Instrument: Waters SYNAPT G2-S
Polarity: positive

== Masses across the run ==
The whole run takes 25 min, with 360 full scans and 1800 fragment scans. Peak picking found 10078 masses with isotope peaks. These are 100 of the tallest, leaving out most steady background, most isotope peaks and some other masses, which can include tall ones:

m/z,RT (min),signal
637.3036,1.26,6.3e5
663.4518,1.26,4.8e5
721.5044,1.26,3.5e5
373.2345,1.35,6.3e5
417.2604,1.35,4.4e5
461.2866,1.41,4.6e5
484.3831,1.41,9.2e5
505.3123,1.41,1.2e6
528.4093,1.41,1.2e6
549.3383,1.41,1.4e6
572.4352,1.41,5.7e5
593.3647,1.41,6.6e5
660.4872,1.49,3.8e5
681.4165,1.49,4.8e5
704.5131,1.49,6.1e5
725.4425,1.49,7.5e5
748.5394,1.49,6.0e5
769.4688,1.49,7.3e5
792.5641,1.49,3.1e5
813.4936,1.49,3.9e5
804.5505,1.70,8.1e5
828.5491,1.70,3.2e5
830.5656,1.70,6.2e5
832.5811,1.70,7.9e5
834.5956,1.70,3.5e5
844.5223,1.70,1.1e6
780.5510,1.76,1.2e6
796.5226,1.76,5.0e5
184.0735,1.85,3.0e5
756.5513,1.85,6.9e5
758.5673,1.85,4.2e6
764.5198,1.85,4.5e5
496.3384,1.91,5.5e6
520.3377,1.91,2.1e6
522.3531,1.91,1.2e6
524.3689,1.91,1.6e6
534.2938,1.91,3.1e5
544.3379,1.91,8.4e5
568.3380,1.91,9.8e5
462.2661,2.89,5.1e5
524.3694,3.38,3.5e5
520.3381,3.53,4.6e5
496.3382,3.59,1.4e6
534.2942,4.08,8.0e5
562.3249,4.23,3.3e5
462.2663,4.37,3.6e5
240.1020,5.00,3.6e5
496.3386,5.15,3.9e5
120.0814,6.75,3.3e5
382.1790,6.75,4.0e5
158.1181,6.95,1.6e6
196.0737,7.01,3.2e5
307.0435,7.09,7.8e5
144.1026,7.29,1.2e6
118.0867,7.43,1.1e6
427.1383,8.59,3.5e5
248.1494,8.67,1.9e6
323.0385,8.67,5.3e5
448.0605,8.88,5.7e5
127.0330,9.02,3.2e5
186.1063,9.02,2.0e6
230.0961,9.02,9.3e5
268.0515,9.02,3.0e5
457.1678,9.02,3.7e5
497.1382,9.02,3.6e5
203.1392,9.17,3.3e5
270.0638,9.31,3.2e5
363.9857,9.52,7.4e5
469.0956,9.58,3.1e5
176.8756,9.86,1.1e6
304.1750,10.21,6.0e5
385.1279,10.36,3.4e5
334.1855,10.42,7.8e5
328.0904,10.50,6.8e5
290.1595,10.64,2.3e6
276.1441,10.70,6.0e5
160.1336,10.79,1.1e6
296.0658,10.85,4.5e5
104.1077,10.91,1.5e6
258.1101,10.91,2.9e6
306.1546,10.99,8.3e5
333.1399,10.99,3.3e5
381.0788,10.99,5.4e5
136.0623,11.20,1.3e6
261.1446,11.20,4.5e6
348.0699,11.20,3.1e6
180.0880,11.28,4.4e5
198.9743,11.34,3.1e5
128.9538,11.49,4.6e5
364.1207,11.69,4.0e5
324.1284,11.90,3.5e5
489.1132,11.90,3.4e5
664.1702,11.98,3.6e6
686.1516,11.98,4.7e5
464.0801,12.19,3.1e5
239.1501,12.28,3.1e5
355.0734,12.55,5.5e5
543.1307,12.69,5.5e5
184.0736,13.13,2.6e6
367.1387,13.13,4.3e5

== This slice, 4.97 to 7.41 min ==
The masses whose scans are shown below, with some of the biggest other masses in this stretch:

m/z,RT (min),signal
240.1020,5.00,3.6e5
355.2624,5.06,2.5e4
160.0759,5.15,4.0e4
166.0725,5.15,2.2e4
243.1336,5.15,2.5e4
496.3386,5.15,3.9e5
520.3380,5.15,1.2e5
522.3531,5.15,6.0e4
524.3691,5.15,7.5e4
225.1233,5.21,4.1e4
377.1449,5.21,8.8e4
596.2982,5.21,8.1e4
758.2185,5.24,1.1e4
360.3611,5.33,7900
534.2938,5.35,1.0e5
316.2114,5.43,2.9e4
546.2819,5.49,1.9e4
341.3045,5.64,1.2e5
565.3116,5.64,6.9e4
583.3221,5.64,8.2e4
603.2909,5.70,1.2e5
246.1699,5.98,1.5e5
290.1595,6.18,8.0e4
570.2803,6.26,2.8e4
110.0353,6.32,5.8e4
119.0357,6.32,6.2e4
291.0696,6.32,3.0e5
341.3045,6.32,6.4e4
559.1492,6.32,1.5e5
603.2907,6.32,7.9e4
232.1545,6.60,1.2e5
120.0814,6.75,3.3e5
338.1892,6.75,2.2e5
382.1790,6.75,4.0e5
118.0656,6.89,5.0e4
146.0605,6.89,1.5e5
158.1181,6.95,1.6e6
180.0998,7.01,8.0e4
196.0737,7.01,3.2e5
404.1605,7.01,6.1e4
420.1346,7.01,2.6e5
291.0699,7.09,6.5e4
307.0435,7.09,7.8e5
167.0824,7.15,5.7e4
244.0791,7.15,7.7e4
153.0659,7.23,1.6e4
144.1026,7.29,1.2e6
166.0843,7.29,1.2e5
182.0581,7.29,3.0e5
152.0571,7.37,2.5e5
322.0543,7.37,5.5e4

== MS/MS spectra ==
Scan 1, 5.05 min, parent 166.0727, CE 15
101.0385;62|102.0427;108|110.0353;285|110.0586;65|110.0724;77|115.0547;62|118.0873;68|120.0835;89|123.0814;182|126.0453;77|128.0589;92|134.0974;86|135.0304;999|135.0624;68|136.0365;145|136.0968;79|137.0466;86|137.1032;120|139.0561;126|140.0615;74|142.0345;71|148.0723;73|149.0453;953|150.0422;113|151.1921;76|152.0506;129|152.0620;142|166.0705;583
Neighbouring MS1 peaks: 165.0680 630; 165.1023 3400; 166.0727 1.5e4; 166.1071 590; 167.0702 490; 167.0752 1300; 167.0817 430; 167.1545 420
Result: Likely formula C6H7N5O ([M+H]+, ion C6H8N5O+). This scan alone may not settle the call. (p = 0.88).
Assigned peaks:
150.0422 = C5H4N5O+
149.0453 = C6H5N4O+
137.0466 = C5H5N4O+
135.0304 = C5H3N4O+
110.0724 = C5H8N3+
110.0353 = C4H4N3O+
Structure candidates for C6H7N5O [M+H]+, most likely first:
1-Methylguanine, Cn1c(N)nc2nc[nH]c2c1=O: 0.23
Cn1c(=O)[nH]c2[nH]cnc2c1=N: 0.11
6-(aminomethyl)-1,7-dihydropurin-2-one, NCc1[nH]c(=O)nc2nc[nH]c12: 0.09
O6-MeG, COc1nc(N)nc2nc[nH]c12: 0.06
other: 0.51

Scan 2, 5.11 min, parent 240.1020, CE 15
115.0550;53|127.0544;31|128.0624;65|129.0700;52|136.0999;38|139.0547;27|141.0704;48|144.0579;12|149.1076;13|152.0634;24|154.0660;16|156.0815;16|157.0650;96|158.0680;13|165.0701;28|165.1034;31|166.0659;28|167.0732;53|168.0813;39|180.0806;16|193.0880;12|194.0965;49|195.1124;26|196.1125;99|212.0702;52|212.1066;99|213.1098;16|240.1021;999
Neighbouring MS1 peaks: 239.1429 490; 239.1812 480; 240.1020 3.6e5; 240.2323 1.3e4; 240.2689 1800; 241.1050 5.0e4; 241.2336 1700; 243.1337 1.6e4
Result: Likely calcium adduct ion: CaC9H18N3O2+. (p = 0.54)

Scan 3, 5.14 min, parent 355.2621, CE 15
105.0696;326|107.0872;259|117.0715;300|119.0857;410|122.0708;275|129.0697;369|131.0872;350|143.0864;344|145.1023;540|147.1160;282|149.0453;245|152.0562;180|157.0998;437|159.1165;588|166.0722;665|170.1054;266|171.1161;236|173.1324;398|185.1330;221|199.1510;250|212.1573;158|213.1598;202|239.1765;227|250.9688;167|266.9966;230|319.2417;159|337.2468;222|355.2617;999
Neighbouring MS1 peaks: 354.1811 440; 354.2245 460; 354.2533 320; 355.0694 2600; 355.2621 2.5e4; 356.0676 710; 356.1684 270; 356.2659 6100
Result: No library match. Formula: undetermined. Losses from the precursor: 2 H2O to 319.2417. Low-mass fragments fit 173.1324 C13H17+, 159.1165 C12H15+, 145.1023 C11H13+, 143.0864 C11H11+, 129.0697 C10H9+, 122.0708 C6H8N3+, 119.0857 C9H11+, 105.0696 C8H9+.

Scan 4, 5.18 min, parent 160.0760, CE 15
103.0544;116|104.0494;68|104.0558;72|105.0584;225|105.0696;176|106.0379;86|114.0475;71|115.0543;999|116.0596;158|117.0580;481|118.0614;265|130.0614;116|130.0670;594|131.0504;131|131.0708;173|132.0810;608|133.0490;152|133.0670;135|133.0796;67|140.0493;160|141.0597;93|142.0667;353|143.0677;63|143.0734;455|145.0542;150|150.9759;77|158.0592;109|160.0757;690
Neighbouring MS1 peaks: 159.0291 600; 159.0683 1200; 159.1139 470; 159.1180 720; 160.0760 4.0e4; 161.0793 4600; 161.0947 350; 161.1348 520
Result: Likely formula C10H9NO ([M+H]+, ion C10H10NO+). (p = 0.82).
Assigned peaks:
160.0757 = precursor
143.0734 = C10H9N+•
132.0810 = C9H10N+
131.0504 = C9H7O+
117.0580 = C8H7N+•
115.0543 = C9H7+
105.0696 = C8H9+
105.0584 = C7H7N+•
104.0494 = C7H6N+
103.0544 = C8H7+

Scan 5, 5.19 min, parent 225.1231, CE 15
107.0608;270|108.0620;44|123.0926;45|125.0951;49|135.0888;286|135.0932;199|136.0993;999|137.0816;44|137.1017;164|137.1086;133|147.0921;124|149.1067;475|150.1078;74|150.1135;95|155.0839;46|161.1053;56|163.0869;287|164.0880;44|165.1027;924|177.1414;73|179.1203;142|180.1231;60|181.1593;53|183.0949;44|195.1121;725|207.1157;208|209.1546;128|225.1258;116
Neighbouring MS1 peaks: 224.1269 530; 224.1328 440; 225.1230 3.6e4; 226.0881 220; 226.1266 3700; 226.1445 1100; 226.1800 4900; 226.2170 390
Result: Ion formula probably C11H17N2O3+. This spectrum alone may not be enough to confirm it. (p = 0.84).
Assigned peaks:
225.1258 = precursor
165.1027 = C9H13N2O+
163.0869 = C9H11N2O+
147.0921 = C9H11N2+
137.1086 = C8H13N2+
136.0993 = C8H12N2+•
123.0926 = C7H11N2+
107.0608 = C6H7N2+

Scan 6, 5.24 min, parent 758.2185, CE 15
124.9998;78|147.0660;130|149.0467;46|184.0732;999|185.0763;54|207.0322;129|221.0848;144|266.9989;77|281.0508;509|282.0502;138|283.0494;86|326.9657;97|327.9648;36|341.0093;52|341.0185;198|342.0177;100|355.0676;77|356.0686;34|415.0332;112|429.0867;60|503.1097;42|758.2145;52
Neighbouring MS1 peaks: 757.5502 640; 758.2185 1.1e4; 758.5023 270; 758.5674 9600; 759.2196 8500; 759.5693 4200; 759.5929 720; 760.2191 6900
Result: Likely siloxane background ion. This scan alone may not settle the call. (p = 0.93) The spectrum may be mixed.

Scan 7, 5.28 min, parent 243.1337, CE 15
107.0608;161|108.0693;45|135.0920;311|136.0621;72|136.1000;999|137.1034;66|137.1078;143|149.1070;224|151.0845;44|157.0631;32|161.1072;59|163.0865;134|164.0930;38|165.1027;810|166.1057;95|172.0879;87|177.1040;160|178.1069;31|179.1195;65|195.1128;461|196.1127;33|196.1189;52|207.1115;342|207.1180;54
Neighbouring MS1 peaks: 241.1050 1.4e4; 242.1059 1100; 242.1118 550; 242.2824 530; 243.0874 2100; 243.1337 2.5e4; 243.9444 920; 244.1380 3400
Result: Ion formula probably C11H19N2O4+. This ion alone may not settle the call. (p = 0.75).
Assigned peaks:
195.1128 = C10H15N2O2+
165.1027 = C9H13N2O+
163.0865 = C9H11N2O+
161.1072 = C10H13N2+
149.1070 = C9H13N2+
137.1078 = C8H13N2+
136.1000 = C8H12N2+•
135.0920 = C8H11N2+
107.0608 = C6H7N2+

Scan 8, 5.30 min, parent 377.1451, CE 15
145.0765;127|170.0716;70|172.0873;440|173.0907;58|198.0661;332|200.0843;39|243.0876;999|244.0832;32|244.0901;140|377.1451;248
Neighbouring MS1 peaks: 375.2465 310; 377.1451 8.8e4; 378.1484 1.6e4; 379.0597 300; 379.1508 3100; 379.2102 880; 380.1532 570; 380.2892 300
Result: [M+H]+ of C17H20N4O6. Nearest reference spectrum Riboflavin, Cc1cc2nc3c(=O)[nH]c(=O)nc-3n(CC(O)C(O)C(O)CO)c2cc1C; the fit is partial, so an isomer is as likely.
Assigned peaks:
377.1451 = precursor
198.0661 = C11H8N3O+
172.0873 = C10H10N3+

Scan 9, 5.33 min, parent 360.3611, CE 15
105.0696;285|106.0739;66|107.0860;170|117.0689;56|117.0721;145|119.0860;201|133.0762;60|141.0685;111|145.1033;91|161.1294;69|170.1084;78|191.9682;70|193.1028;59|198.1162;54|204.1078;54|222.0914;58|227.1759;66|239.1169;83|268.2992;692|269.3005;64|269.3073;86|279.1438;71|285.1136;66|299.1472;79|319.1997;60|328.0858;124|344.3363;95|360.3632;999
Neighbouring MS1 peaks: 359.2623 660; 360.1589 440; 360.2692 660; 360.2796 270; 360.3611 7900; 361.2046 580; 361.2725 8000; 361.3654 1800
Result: Ion formula probably C25H46N+.

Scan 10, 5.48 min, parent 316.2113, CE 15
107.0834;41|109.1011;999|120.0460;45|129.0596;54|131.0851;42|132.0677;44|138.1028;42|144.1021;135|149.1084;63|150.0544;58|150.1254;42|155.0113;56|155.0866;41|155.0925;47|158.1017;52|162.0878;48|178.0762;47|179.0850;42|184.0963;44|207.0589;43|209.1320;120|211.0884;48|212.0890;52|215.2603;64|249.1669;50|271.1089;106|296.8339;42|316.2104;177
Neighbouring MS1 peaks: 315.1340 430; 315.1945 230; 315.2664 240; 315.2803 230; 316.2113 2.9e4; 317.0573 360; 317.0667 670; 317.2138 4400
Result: Ion formula probably C16H30NO5+. This scan alone may not settle the call. (p = 0.83).
Assigned peaks:
316.2104 = precursor
184.0963 = C9H14NO3+
155.0866 = C12H11+
150.0544 = C8H8NO2+
144.1021 = C7H14NO2+
131.0851 = C10H11+
109.1011 = C8H13+
Structure candidates for C16H29NO5 [M+H]+, most likely first:
COC(=O)CCC(=O)OCCN1C(C)(C)CC(O)CC1(C)C: 0.10
C=C(CC(=O)OC)OOCCN1C(C)(C)CC(O)CC1(C)C: 0.05
other: 0.85

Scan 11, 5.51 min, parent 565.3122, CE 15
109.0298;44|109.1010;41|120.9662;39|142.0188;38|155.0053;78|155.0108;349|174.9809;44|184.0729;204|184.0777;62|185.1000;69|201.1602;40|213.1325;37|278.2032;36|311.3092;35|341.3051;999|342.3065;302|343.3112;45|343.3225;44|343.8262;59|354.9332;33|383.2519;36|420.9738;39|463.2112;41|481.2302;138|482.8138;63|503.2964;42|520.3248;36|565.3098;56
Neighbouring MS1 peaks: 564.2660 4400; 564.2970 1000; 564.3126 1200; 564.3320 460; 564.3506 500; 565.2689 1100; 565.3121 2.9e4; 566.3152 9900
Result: A weak lead: LPI 18:0, C27H53O12P, [M+H-2H2O]+. (p = 0.58).
Assigned peaks:
565.3098 = precursor
463.2112 = C21H36O9P+
343.3225 = C21H43O3+
341.3051 = C21H41O3+
155.0108 = C3H8O5P+
109.1010 = C8H13+

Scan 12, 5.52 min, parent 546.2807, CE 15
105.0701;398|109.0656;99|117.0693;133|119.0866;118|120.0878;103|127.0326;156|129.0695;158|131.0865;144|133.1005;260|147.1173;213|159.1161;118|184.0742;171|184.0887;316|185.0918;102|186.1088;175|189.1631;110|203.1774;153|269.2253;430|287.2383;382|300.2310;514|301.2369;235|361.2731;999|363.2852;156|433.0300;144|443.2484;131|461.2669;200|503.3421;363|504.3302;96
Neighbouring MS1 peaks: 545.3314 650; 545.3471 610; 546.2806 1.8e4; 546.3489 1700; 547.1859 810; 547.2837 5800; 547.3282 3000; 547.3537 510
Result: Ion formula probably C26H45NO9P+. (p = 0.61).
Assigned peaks:
461.2669 = C23H42O7P+
361.2731 = C23H37O3+
287.2383 = C20H31O+
184.0742 = C5H15NO4P+
147.1173 = C11H15+
131.0865 = C10H11+
129.0695 = C10H9+
119.0866 = C9H11+
117.0693 = C9H9+
109.0656 = C7H9O+
105.0701 = C8H9+

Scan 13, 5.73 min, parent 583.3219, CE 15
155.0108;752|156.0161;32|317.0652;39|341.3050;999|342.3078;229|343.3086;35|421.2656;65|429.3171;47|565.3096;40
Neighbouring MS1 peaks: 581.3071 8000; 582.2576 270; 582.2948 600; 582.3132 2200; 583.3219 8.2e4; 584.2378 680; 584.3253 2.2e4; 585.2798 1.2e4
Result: This mass peaks at the same time as that of scan 11, and together they fit one molecule, C27H53O12P, as [M+H-2H2O]+ there and [M+H-H2O]+ here. A weak lead: LPI 18:0, C27H53O12P, [M+H-H2O]+. (p = 0.64).
Assigned peaks:
341.3050 = C21H41O3+
155.0108 = C3H8O5P+

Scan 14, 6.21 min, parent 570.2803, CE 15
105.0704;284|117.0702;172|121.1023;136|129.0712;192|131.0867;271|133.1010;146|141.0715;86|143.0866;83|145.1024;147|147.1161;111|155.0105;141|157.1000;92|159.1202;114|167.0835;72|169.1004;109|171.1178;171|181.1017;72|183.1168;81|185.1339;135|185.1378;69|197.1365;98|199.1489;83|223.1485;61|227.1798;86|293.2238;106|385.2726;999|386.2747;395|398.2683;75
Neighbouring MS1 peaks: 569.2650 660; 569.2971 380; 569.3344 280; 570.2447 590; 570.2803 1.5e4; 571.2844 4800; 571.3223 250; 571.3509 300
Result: Level 3: C28H44NO9P | [M+H]+ | LPS 22:6 or isomer. The chain is known only by its carbons and double bonds.
Assigned peaks:
293.2238 = C15H34O3P+
227.1798 = C17H23+
199.1489 = C15H19+
185.1339 = C14H17+
183.1168 = C14H15+
181.1017 = C14H13+
171.1178 = C13H15+
155.0105 = C3H8O5P+
145.1024 = C11H13+
143.0866 = C11H11+
133.1010 = C10H13+
131.0867 = C10H11+
129.0712 = C10H9+
121.1023 = C9H13+
117.0702 = C9H9+
105.0704 = C8H9+

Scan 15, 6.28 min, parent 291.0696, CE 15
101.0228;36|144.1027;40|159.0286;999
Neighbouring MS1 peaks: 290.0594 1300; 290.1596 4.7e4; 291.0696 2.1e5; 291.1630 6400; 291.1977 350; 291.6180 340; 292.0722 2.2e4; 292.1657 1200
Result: [M+Na]+ of C10H12N4O5: Inosine, O=c1nc[nH]c2c1ncn2C1OC(CO)C(O)C1O, or an isomer much like it. (p = 0.94). Class: Purine nucleosides.
Assigned peaks:
159.0286 = C5H4N4NaO+
Structure candidates for C10H12N4O5 [M+Na]+, most likely first:
Inosine, O=c1nc[nH]c2c1ncn2C1OC(CO)C(O)C1O: 0.50
other: 0.50

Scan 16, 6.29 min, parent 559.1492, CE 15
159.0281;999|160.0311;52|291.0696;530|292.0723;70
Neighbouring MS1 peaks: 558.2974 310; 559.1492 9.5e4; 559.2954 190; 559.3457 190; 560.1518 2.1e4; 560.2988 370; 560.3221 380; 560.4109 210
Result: Elutes with scan 15, and the two masses fit one molecule, C10H12N4O5, as [M+Na]+ there and [2M+Na]+ here. So this ion is probably C20H24N8NaO10+.
Assigned peaks:
159.0281 = C5H4N4NaO+

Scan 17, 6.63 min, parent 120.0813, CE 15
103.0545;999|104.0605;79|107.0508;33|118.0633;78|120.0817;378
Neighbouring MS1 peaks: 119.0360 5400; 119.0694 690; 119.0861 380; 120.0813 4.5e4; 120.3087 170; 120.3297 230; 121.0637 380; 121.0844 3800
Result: Composition C8H10N+; not identified further. (p = 1.00).
Assigned peaks:
120.0817 = precursor
103.0545 = C8H7+

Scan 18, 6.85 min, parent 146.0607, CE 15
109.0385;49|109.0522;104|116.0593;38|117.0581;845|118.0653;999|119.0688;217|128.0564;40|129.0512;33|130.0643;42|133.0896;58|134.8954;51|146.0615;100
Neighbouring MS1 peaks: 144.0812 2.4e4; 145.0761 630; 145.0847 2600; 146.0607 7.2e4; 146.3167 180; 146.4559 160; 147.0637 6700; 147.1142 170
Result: Composition C9H8NO+; not identified further. (p = 1.00).
Assigned peaks:
146.0615 = precursor
118.0653 = C8H8N+
117.0581 = C8H7N+•

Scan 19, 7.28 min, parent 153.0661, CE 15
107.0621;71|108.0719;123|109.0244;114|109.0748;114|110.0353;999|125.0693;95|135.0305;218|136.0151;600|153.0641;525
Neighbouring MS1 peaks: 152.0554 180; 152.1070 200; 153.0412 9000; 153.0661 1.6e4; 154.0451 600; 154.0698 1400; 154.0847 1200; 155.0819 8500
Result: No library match. Formula: undetermined. Low-mass fragments fit 110.0353 C4H4N3O+.

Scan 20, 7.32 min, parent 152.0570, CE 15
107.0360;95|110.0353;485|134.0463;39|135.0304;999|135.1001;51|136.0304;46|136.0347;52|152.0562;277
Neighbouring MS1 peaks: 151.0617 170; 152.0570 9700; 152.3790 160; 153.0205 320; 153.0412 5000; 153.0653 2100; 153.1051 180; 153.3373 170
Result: Composition C5H6N5O+; not identified further. (p = 1.00).
Assigned peaks:
152.0562 = precursor
135.0304 = C5H3N4O+
110.0353 = C4H4N3O+
107.0360 = C4H3N4+

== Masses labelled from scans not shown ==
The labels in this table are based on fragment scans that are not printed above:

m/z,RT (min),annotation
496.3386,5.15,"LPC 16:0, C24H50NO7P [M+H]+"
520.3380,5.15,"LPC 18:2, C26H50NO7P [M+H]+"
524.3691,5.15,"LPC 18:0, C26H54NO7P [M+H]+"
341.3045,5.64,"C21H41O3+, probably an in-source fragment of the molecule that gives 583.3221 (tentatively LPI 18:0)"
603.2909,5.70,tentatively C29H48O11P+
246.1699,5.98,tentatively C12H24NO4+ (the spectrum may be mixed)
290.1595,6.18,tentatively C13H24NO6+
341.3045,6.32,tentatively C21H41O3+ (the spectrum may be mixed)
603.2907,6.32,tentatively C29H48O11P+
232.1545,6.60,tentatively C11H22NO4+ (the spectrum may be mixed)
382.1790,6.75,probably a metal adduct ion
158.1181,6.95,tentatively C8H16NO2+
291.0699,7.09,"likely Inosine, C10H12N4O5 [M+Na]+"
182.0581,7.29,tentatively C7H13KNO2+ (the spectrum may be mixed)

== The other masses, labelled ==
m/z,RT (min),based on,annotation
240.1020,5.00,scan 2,probably a calcium adduct ion
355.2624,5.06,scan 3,unknown
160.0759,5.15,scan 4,probably C10H9NO [M+H]+
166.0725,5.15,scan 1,probably C6H7N5O [M+H]+
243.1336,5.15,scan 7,tentatively C11H19N2O4+
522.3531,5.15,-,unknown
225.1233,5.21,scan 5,tentatively C11H17N2O3+
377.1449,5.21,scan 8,"tentatively Riboflavin or an isomer, C17H20N4O6 [M+H]+"
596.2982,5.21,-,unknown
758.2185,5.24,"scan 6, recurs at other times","probably a siloxane background ion (perhaps background, or a peak's tail)"
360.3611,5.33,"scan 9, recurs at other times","tentatively C25H46N+ (perhaps background, or a peak's tail)"
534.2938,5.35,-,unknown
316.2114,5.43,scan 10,tentatively C16H30NO5+
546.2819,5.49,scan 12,tentatively C26H45NO9P+
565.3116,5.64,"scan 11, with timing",probably [M+H-2H2O]+ of the molecule that gives 583.3221 (tentatively LPI 18:0)
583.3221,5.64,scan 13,"tentatively LPI 18:0, C27H53O12P [M+H-H2O]+"
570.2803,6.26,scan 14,"tentatively LPS 22:6 or an isomer, C28H44NO9P [M+H]+"
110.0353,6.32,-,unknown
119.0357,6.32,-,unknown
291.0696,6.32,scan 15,"Inosine or an isomer, C10H12N4O5 [M+Na]+"
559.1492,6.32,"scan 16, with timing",probably [2M+Na]+ of the molecule that gives 291.0696 (Inosine or an isomer)
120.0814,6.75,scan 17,C8H10N+
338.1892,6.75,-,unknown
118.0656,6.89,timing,probably an in-source fragment of the molecule that gives 146.0605 (C9H8NO+)
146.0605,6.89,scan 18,C9H8NO+
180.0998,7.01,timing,probably [M+Na]+ of the molecule that gives 158.1181 (tentatively C8H15NO2)
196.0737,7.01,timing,probably [M+K]+ of the molecule that gives 158.1181 (tentatively C8H15NO2)
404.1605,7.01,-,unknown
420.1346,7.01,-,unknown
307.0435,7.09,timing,probably [M+K]+ of the molecule that gives 291.0699 (likely Inosine)
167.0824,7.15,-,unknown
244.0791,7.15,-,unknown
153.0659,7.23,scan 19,unknown
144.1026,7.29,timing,probably [M+H]+ of the molecule that gives 182.0581 (tentatively C7H13NO2)
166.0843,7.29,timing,probably [M+Na]+ of the molecule that gives 182.0581 (tentatively C7H13NO2)
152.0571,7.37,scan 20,C5H6N5O+
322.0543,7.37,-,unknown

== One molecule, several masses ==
- At 5.64 min, 3 masses probably come from one molecule, tentatively LPI 18:0 (C27H53O12P): 583.3221 [M+H-H2O]+, 565.3116 [M+H-2H2O]+ and 341.3045 fragment.
- At 6.32 min, 2 masses probably come from one molecule, Inosine or an isomer (C10H12N4O5): 291.0696 [M+Na]+ and 559.1492 [2M+Na]+.
- At 6.95 min, 3 masses probably come from one molecule, C8H15NO2: 158.1181 [M+H]+, 180.0998 [M+Na]+ and 196.0737 [M+K]+.
- At 7.09 min, 2 masses probably come from one molecule, likely Inosine (C10H12N4O5): 291.0699 [M+Na]+ and 307.0435 [M+K]+.
- At 7.29 min, 3 masses probably come from one molecule, C7H13NO2: 182.0581 [M+K]+, 144.1026 [M+H]+ and 166.0843 [M+Na]+.